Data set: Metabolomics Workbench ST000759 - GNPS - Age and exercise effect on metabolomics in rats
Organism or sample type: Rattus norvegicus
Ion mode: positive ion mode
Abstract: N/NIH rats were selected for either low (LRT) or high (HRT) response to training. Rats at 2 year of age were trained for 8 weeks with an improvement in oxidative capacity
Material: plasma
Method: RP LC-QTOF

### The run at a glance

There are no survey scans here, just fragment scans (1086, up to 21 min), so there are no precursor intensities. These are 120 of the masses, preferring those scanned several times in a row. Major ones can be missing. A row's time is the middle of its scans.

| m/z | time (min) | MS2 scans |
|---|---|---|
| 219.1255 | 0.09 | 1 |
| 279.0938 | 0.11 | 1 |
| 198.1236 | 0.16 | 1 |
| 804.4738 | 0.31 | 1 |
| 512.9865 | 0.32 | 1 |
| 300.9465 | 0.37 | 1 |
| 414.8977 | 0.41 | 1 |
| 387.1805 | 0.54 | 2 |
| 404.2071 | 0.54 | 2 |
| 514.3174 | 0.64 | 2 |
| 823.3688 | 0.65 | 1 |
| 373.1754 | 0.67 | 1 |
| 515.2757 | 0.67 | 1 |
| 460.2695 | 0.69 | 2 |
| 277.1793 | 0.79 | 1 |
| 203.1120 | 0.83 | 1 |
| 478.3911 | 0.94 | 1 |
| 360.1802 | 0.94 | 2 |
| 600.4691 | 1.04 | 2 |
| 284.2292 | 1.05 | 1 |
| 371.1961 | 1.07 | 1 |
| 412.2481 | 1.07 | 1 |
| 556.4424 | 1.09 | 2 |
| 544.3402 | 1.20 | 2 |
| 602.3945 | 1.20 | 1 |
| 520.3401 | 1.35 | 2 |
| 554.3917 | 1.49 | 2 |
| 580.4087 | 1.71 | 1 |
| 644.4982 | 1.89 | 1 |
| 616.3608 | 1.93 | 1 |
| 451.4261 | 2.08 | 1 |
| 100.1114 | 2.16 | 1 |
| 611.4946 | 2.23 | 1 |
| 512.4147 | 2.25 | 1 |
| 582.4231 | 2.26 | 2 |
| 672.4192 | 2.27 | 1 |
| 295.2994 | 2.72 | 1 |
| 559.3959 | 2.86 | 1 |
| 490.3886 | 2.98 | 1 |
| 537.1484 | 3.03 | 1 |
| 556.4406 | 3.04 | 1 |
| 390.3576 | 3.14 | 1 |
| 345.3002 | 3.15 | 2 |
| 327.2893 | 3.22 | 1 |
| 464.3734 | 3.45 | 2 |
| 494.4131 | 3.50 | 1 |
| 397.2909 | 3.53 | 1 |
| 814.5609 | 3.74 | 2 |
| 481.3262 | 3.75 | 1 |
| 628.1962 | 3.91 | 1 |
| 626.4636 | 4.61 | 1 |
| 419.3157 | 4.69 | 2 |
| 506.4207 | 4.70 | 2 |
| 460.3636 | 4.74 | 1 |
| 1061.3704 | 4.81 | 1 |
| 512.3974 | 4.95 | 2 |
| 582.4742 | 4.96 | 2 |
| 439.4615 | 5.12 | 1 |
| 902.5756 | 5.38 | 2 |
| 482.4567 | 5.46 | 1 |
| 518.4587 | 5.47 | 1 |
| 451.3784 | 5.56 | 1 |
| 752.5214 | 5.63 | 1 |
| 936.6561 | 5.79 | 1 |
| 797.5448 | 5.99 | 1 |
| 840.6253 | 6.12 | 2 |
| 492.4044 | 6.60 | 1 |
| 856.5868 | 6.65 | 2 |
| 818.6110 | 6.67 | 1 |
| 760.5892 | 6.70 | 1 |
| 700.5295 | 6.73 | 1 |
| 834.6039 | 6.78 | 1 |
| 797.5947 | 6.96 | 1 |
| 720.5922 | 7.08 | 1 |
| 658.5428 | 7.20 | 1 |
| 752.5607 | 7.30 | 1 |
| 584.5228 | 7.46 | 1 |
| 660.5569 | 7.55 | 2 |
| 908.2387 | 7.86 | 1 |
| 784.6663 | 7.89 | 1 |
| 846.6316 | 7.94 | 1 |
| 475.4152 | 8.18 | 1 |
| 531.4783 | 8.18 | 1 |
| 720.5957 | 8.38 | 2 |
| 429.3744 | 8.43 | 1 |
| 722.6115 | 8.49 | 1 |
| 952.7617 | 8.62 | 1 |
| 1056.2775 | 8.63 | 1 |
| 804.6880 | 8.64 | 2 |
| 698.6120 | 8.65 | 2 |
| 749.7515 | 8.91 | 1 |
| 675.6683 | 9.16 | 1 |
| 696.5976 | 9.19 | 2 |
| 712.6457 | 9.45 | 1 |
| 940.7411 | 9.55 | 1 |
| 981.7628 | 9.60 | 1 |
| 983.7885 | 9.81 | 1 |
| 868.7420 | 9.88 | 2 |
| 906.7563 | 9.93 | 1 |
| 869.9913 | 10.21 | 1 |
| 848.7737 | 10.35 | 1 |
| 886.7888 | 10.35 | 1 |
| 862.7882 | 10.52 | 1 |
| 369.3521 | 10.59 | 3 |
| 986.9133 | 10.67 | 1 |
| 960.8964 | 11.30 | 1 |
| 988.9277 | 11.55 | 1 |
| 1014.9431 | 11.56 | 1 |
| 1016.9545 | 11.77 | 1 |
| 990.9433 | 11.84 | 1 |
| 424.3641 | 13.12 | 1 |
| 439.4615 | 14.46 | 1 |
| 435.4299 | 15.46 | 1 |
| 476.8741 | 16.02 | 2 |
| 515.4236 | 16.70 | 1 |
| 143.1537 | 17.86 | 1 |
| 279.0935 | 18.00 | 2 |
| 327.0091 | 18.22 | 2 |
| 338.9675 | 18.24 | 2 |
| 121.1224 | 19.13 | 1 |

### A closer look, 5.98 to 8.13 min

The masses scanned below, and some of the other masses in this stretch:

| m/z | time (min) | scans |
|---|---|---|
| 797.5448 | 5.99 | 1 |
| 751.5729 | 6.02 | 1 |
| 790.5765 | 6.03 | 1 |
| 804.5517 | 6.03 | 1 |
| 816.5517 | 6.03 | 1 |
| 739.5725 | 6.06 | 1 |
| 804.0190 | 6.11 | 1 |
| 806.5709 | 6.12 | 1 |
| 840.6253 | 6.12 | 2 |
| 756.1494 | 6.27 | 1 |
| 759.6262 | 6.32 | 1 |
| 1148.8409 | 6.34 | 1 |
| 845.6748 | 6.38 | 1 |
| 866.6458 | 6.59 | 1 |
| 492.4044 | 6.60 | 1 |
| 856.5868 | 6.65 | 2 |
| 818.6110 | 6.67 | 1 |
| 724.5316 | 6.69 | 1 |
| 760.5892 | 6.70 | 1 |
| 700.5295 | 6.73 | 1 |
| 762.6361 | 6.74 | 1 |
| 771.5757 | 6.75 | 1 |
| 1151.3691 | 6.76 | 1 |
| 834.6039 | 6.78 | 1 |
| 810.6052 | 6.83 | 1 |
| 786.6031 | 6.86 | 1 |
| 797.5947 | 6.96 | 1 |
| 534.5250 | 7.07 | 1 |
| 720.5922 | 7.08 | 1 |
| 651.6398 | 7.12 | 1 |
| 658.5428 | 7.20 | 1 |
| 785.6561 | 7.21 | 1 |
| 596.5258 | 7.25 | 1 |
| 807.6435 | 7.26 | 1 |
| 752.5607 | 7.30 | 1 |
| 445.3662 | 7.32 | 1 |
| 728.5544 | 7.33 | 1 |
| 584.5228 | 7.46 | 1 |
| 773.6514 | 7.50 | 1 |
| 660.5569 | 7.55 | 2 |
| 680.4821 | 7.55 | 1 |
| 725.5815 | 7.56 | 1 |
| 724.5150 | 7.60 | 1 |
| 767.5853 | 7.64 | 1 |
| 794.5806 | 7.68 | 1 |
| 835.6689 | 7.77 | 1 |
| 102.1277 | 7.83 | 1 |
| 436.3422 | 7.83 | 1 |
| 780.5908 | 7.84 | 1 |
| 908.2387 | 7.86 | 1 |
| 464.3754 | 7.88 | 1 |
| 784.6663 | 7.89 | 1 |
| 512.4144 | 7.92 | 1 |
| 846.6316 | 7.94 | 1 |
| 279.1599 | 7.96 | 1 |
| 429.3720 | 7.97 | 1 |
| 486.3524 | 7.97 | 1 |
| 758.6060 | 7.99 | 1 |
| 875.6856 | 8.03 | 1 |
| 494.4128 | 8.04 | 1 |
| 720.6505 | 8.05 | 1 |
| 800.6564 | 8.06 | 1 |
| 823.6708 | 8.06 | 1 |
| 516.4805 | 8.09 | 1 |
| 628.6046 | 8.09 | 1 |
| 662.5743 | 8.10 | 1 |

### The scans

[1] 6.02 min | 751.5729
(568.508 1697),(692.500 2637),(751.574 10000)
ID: [M+Na]+ of SM 36:2;O2, C41H81N2O6P. Estimated probability 0.96.
Assigned peaks:
  692.500: C38H72NNaO6P+
  751.574: C41H81N2NaO6P+ (precursor)

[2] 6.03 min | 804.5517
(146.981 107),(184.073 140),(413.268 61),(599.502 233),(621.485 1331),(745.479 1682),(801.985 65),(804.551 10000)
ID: Likely formula C44H80NO8P ([M+Na]+, ion C44H80NNaO8P+). Estimated probability 0.74. Likely class: Glycerophospholipids.
Assigned peaks:
  146.981: C2H5NaO4P+
  745.479: C41H71NaO8P+
  804.551: C44H80NNaO8P+ (precursor)

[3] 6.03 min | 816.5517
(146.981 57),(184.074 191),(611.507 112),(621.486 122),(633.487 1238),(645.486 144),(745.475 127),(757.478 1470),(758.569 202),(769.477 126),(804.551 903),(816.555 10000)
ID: Likely formula C45H80NO8P ([M+Na]+, ion C45H80NNaO8P+). Estimated probability 0.86. Likely class: Glycerophospholipids.
Assigned peaks:
  745.475: C41H71NaO8P+
  757.478: C42H71NaO8P+
  816.555: C45H80NNaO8P+ (precursor)

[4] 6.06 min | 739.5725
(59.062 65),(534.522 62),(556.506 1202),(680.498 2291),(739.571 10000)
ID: Likely formula C40H81N2O6P ([M+Na]+, ion C40H81N2NaO6P+). Estimated probability 0.89. Likely class: Sphingolipids.
Assigned peaks:
  680.498: C37H72NNaO6P+
  739.571: C40H81N2NaO6P+ (precursor)

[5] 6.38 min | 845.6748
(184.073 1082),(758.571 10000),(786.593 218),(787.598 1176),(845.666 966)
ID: Best ion formula, uncertain: C47H94N2O8P+.
Assigned peaks:
  184.073: C5H15NO4P+
  758.571: C42H81NO8P+
  787.598: C43H84N2O8P+
  845.666: C47H94N2O8P+ (precursor)

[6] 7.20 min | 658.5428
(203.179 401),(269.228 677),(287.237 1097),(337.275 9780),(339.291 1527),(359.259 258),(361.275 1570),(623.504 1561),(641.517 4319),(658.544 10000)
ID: diacylglycerol; DG 18:2_20:4; C41H68O5; [M+NH4]+.
Assigned peaks:
  203.179: C15H23+
  269.228: C20H29+
  287.237: C20H31O+
  337.275: C21H37O3+
  339.291: C21H39O3+
  361.275: C23H37O3+
  623.504: C41H67O4+
  641.517: C41H69O5+
  658.544: C41H72NO5+ (precursor)

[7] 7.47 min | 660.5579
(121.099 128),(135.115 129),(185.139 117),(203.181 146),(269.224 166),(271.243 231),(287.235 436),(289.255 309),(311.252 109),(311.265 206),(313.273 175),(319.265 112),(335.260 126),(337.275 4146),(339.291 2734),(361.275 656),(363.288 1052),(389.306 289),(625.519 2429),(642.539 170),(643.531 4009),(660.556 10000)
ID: Fragments are those of a diacylglycerol. Mass fits DG 38:5, C41H70O5, as [M+NH4]+.
Assigned peaks:
  271.243: C20H31+
  287.235: C20H31O+
  289.255: C20H33O+
  313.273: C19H37O3+
  337.275: C21H37O3+
  339.291: C21H39O3+
  361.275: C23H37O3+
  363.288: C23H39O3+
  389.306: C25H41O3+
  625.519: C41H69O4+
  643.531: C41H71O5+
  660.556: C41H74NO5+ (precursor)

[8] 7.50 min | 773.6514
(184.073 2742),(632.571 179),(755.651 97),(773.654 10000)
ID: Likely formula C44H89N2O6P ([M+H]+, ion C44H90N2O6P+). Estimated probability 0.91. Likely class: Sphingolipids.
Assigned peaks:
  184.073: C5H15NO4P+
  773.654: C44H90N2O6P+ (precursor)

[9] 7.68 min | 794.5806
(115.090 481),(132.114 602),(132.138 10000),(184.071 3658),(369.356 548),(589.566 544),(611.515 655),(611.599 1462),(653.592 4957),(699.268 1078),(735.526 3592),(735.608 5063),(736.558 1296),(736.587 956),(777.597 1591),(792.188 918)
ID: Small ions: 132.138 C7H18NO+, 132.114 C5H14N3O+.

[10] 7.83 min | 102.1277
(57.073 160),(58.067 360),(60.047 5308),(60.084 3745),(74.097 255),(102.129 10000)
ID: Best ion formula, uncertain: C6H16N+.

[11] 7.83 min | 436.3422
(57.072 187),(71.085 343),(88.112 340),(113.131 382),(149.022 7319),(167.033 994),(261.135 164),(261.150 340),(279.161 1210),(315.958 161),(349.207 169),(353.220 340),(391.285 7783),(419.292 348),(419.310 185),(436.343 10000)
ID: Likely formula C26H42O4 ([M+NH4]+, ion C26H46NO4+). Estimated probability 0.94. Likely class: Benzene and substituted derivatives.
Assigned peaks:
  71.085: C5H11+
  113.131: C8H17+
  149.022: C8H5O3+
  167.033: C8H7O4+
  279.161: C16H23O4+
  391.285: C24H39O4+
  436.343: C26H46NO4+ (precursor)

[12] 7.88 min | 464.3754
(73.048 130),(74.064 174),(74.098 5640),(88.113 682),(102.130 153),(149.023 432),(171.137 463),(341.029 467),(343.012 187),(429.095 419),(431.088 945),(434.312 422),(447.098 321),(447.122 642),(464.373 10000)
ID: Best ion formula, uncertain: C28H50NO4+. This scan alone may not settle the call.

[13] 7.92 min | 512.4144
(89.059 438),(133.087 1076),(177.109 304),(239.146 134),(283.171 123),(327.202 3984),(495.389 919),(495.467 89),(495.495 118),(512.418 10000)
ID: Likely formula C26H54O8 ([M+NH4]+, ion C26H58NO8+). Estimated probability 0.97. Likely class: Organooxygen compounds.
Ranked candidates for C26H54O8 [M+NH4]+:
  Dodecylheptaglycol, CCCCCCCCCCCCOCCOCCOCCOCCOCCOCCOCCO, p=0.14
  CCCCCCCCCCC(C)OCCOCCOCCOCCOCCOCCOCCO (in silico), p=0.07
  CCCCCCCC(CCCC)OCCOCCOCCOCCOCCOCCOCCO, p=0.06
  none of these, p=0.73
Assigned peaks:
  89.059: C4H9O2+
  133.087: C6H13O3+
  327.202: C14H31O8+
  495.389: C26H55O8+
  512.418: C26H58NO8+ (precursor)

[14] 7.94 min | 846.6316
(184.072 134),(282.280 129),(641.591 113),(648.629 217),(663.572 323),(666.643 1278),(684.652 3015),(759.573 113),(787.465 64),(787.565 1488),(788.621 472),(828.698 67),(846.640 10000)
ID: Best ion formula, uncertain: C48H90NNaO7P+.

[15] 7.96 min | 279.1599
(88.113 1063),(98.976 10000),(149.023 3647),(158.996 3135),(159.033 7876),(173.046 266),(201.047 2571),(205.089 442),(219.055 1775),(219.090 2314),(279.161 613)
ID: Probably not a sample metabolite as such: calcium adduct ion, CaC10H27N2O4+. Estimated probability 0.73.

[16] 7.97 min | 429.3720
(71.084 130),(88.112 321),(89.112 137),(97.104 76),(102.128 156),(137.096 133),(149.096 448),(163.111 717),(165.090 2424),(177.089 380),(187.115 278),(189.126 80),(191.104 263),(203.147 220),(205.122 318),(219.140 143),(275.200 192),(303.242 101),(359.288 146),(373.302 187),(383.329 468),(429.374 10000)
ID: Best ion formula, uncertain: C29H49O2+. This scan alone may not settle the call. Estimated probability 0.90.
Assigned peaks:
  137.096: C9H13O+
  149.096: C10H13O+
  163.111: C11H15O+
  165.090: C10H13O2+
  205.122: C13H17O2+
  275.200: C18H27O2+
  383.329: C27H43O+
  429.374: C29H49O2+ (precursor)

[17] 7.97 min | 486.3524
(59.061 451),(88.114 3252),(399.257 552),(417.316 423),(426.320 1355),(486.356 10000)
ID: Best ion formula, uncertain: C28H49NNaO4+. Another ion of the same compound would help confirm this.

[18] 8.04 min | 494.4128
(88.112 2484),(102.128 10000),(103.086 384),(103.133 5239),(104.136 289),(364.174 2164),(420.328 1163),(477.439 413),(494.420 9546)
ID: Small ions: 102.128 C6H16N+, 88.112 C5H14N+.

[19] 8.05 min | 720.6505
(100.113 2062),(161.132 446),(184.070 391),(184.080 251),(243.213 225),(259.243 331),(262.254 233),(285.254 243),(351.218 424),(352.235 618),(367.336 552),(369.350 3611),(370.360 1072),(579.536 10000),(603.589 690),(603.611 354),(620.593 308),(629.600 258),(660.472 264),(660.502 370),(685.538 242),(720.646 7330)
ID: Best ion formula, uncertain: C45H86NO5+. This scan alone may not settle the call. Estimated probability 0.77.
Ranked candidates for C45H85NO5 [M+H]+:
  CCCCCCCCC=CCCCCCCCC(=O)OCC(COCCN(CC)CC)OC(=O)CCCCCCCC=CCCCCCCCC, p=0.18
  none of these, p=0.82
Assigned peaks:
  100.113: C6H14N+
  161.132: C12H17+
  351.218: C20H31O5+
  367.336: C27H43+
  369.350: C27H45+
  579.536: C37H71O4+
  603.589: C44H75+
  720.646: C45H86NO5+ (precursor)

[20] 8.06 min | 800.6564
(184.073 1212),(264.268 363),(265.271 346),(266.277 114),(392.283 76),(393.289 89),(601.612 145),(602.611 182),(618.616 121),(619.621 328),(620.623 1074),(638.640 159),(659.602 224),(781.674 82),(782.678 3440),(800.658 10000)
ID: Best ion formula, uncertain: C46H91NO7P+.

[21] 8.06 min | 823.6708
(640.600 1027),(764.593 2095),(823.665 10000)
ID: [M+Na]+ of SM 41:1;O2, C46H93N2O6P. Estimated probability 0.95.
Assigned peaks:
  764.593: C43H84NNaO6P+
  823.665: C46H93N2NaO6P+ (precursor)

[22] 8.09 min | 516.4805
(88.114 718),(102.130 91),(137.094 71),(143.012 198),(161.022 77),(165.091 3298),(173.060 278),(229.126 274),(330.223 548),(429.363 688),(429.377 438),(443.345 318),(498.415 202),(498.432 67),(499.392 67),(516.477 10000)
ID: Tentative formulas, best first: C34H62NO2+ 0.69; C31H66NO2S+ 0.22. The first would be C34H61NO2 as [M+H]+.

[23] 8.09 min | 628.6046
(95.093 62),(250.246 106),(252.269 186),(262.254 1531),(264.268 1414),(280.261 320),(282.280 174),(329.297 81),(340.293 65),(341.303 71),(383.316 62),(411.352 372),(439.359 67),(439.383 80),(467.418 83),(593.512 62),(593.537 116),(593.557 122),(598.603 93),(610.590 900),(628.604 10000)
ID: The ion is C42H78NO2+. Estimated probability 0.99.
Assigned peaks:
  252.269: C17H34N+
  262.254: C18H32N+
  264.268: C18H34N+
  282.280: C18H36NO+
  610.590: C42H76NO+
  628.604: C42H78NO2+ (precursor)

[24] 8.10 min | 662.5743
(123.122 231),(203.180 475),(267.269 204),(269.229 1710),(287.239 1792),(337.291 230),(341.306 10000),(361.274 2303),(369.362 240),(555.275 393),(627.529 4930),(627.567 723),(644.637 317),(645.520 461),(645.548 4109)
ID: Fragments are those of a diacylglycerol. Mass fits DG 18:0_20:4, C41H72O5, as [M+NH4]+.
Assigned peaks:
  203.180: C15H23+
  287.239: C20H31O+
  341.306: C21H41O3+
  361.274: C23H37O3+
  645.548: C41H73O5+

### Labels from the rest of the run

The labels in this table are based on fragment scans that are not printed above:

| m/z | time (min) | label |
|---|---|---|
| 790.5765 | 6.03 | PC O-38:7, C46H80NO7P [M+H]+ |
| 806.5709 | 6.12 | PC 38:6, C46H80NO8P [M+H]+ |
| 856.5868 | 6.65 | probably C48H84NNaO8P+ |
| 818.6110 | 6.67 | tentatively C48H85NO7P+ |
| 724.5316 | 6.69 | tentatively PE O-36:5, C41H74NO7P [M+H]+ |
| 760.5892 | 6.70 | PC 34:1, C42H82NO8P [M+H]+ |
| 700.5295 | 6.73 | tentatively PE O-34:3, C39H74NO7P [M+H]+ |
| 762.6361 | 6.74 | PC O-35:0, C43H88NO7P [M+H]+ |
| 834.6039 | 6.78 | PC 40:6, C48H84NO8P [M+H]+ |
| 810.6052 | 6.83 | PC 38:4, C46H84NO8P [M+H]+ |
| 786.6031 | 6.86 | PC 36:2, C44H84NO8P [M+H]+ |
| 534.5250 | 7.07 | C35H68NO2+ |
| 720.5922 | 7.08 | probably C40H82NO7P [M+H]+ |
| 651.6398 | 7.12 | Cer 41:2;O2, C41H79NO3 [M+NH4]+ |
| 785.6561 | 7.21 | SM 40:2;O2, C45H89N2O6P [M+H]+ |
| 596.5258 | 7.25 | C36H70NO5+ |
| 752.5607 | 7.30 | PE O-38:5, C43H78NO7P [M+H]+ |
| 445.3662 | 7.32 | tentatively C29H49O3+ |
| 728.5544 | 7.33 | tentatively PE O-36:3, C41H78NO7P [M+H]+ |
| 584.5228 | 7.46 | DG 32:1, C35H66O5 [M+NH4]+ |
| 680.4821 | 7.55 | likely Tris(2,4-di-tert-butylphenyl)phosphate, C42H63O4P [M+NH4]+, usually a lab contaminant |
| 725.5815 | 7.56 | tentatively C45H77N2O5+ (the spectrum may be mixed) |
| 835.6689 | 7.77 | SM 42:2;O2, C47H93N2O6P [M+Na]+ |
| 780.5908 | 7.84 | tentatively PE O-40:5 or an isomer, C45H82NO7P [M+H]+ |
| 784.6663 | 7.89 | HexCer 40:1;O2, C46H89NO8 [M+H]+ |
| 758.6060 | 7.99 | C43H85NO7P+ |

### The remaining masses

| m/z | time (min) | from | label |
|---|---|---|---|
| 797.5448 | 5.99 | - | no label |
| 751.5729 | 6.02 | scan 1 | SM 36:2;O2, C41H81N2O6P [M+Na]+ |
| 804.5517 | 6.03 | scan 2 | probably C44H80NO8P [M+Na]+ |
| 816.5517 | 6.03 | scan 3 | probably C45H80NO8P [M+Na]+ |
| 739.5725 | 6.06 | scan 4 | probably C40H81N2O6P [M+Na]+ |
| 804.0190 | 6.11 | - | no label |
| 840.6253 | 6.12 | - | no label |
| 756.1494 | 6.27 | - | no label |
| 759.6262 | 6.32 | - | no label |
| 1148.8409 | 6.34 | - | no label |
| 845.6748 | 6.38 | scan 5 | tentatively C47H94N2O8P+ |
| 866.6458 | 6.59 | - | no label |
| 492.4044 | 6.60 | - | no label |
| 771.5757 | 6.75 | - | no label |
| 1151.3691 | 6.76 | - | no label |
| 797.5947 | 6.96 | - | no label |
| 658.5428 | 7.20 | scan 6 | DG 18:2_20:4, C41H68O5 [M+NH4]+ |
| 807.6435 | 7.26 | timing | probably [M+Na]+ of the molecule that gives 785.6561 (SM 40:2;O2) |
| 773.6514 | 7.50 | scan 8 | probably C44H89N2O6P [M+H]+ |
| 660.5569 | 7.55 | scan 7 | DG 38:5, C41H70O5 [M+NH4]+ |
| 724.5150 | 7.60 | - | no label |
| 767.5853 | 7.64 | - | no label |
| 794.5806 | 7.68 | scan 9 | no label |
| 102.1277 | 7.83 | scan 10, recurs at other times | tentatively C6H16N+ (perhaps background, or a peak's tail) |
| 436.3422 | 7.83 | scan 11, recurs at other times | probably C26H42O4 [M+NH4]+ (perhaps background, or a peak's tail) |
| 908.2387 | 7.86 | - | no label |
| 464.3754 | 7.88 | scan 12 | tentatively C28H50NO4+ |
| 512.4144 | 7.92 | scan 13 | probably C26H54O8 [M+NH4]+ |
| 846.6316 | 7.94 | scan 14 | tentatively C48H90NNaO7P+ |
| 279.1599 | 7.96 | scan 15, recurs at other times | probably a calcium adduct ion (perhaps background, or a peak's tail) |
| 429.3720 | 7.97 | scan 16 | tentatively C29H49O2+ |
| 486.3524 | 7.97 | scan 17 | tentatively C28H49NNaO4+ |
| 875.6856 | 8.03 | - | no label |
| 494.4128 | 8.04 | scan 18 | no label |
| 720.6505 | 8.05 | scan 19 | tentatively C45H86NO5+ |
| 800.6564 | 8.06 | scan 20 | tentatively C46H91NO7P+ |
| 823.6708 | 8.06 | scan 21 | SM 41:1;O2, C46H93N2O6P [M+Na]+ |
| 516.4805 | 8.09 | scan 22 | no label |
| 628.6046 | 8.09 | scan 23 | C42H78NO2+ |
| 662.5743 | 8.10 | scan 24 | DG 18:0_20:4, C41H72O5 [M+NH4]+ |

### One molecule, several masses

- At 7.21 min, 2 masses probably come from one molecule, SM 40:2;O2 (C45H89N2O6P): 785.6561 [M+H]+ and 807.6435 [M+Na]+.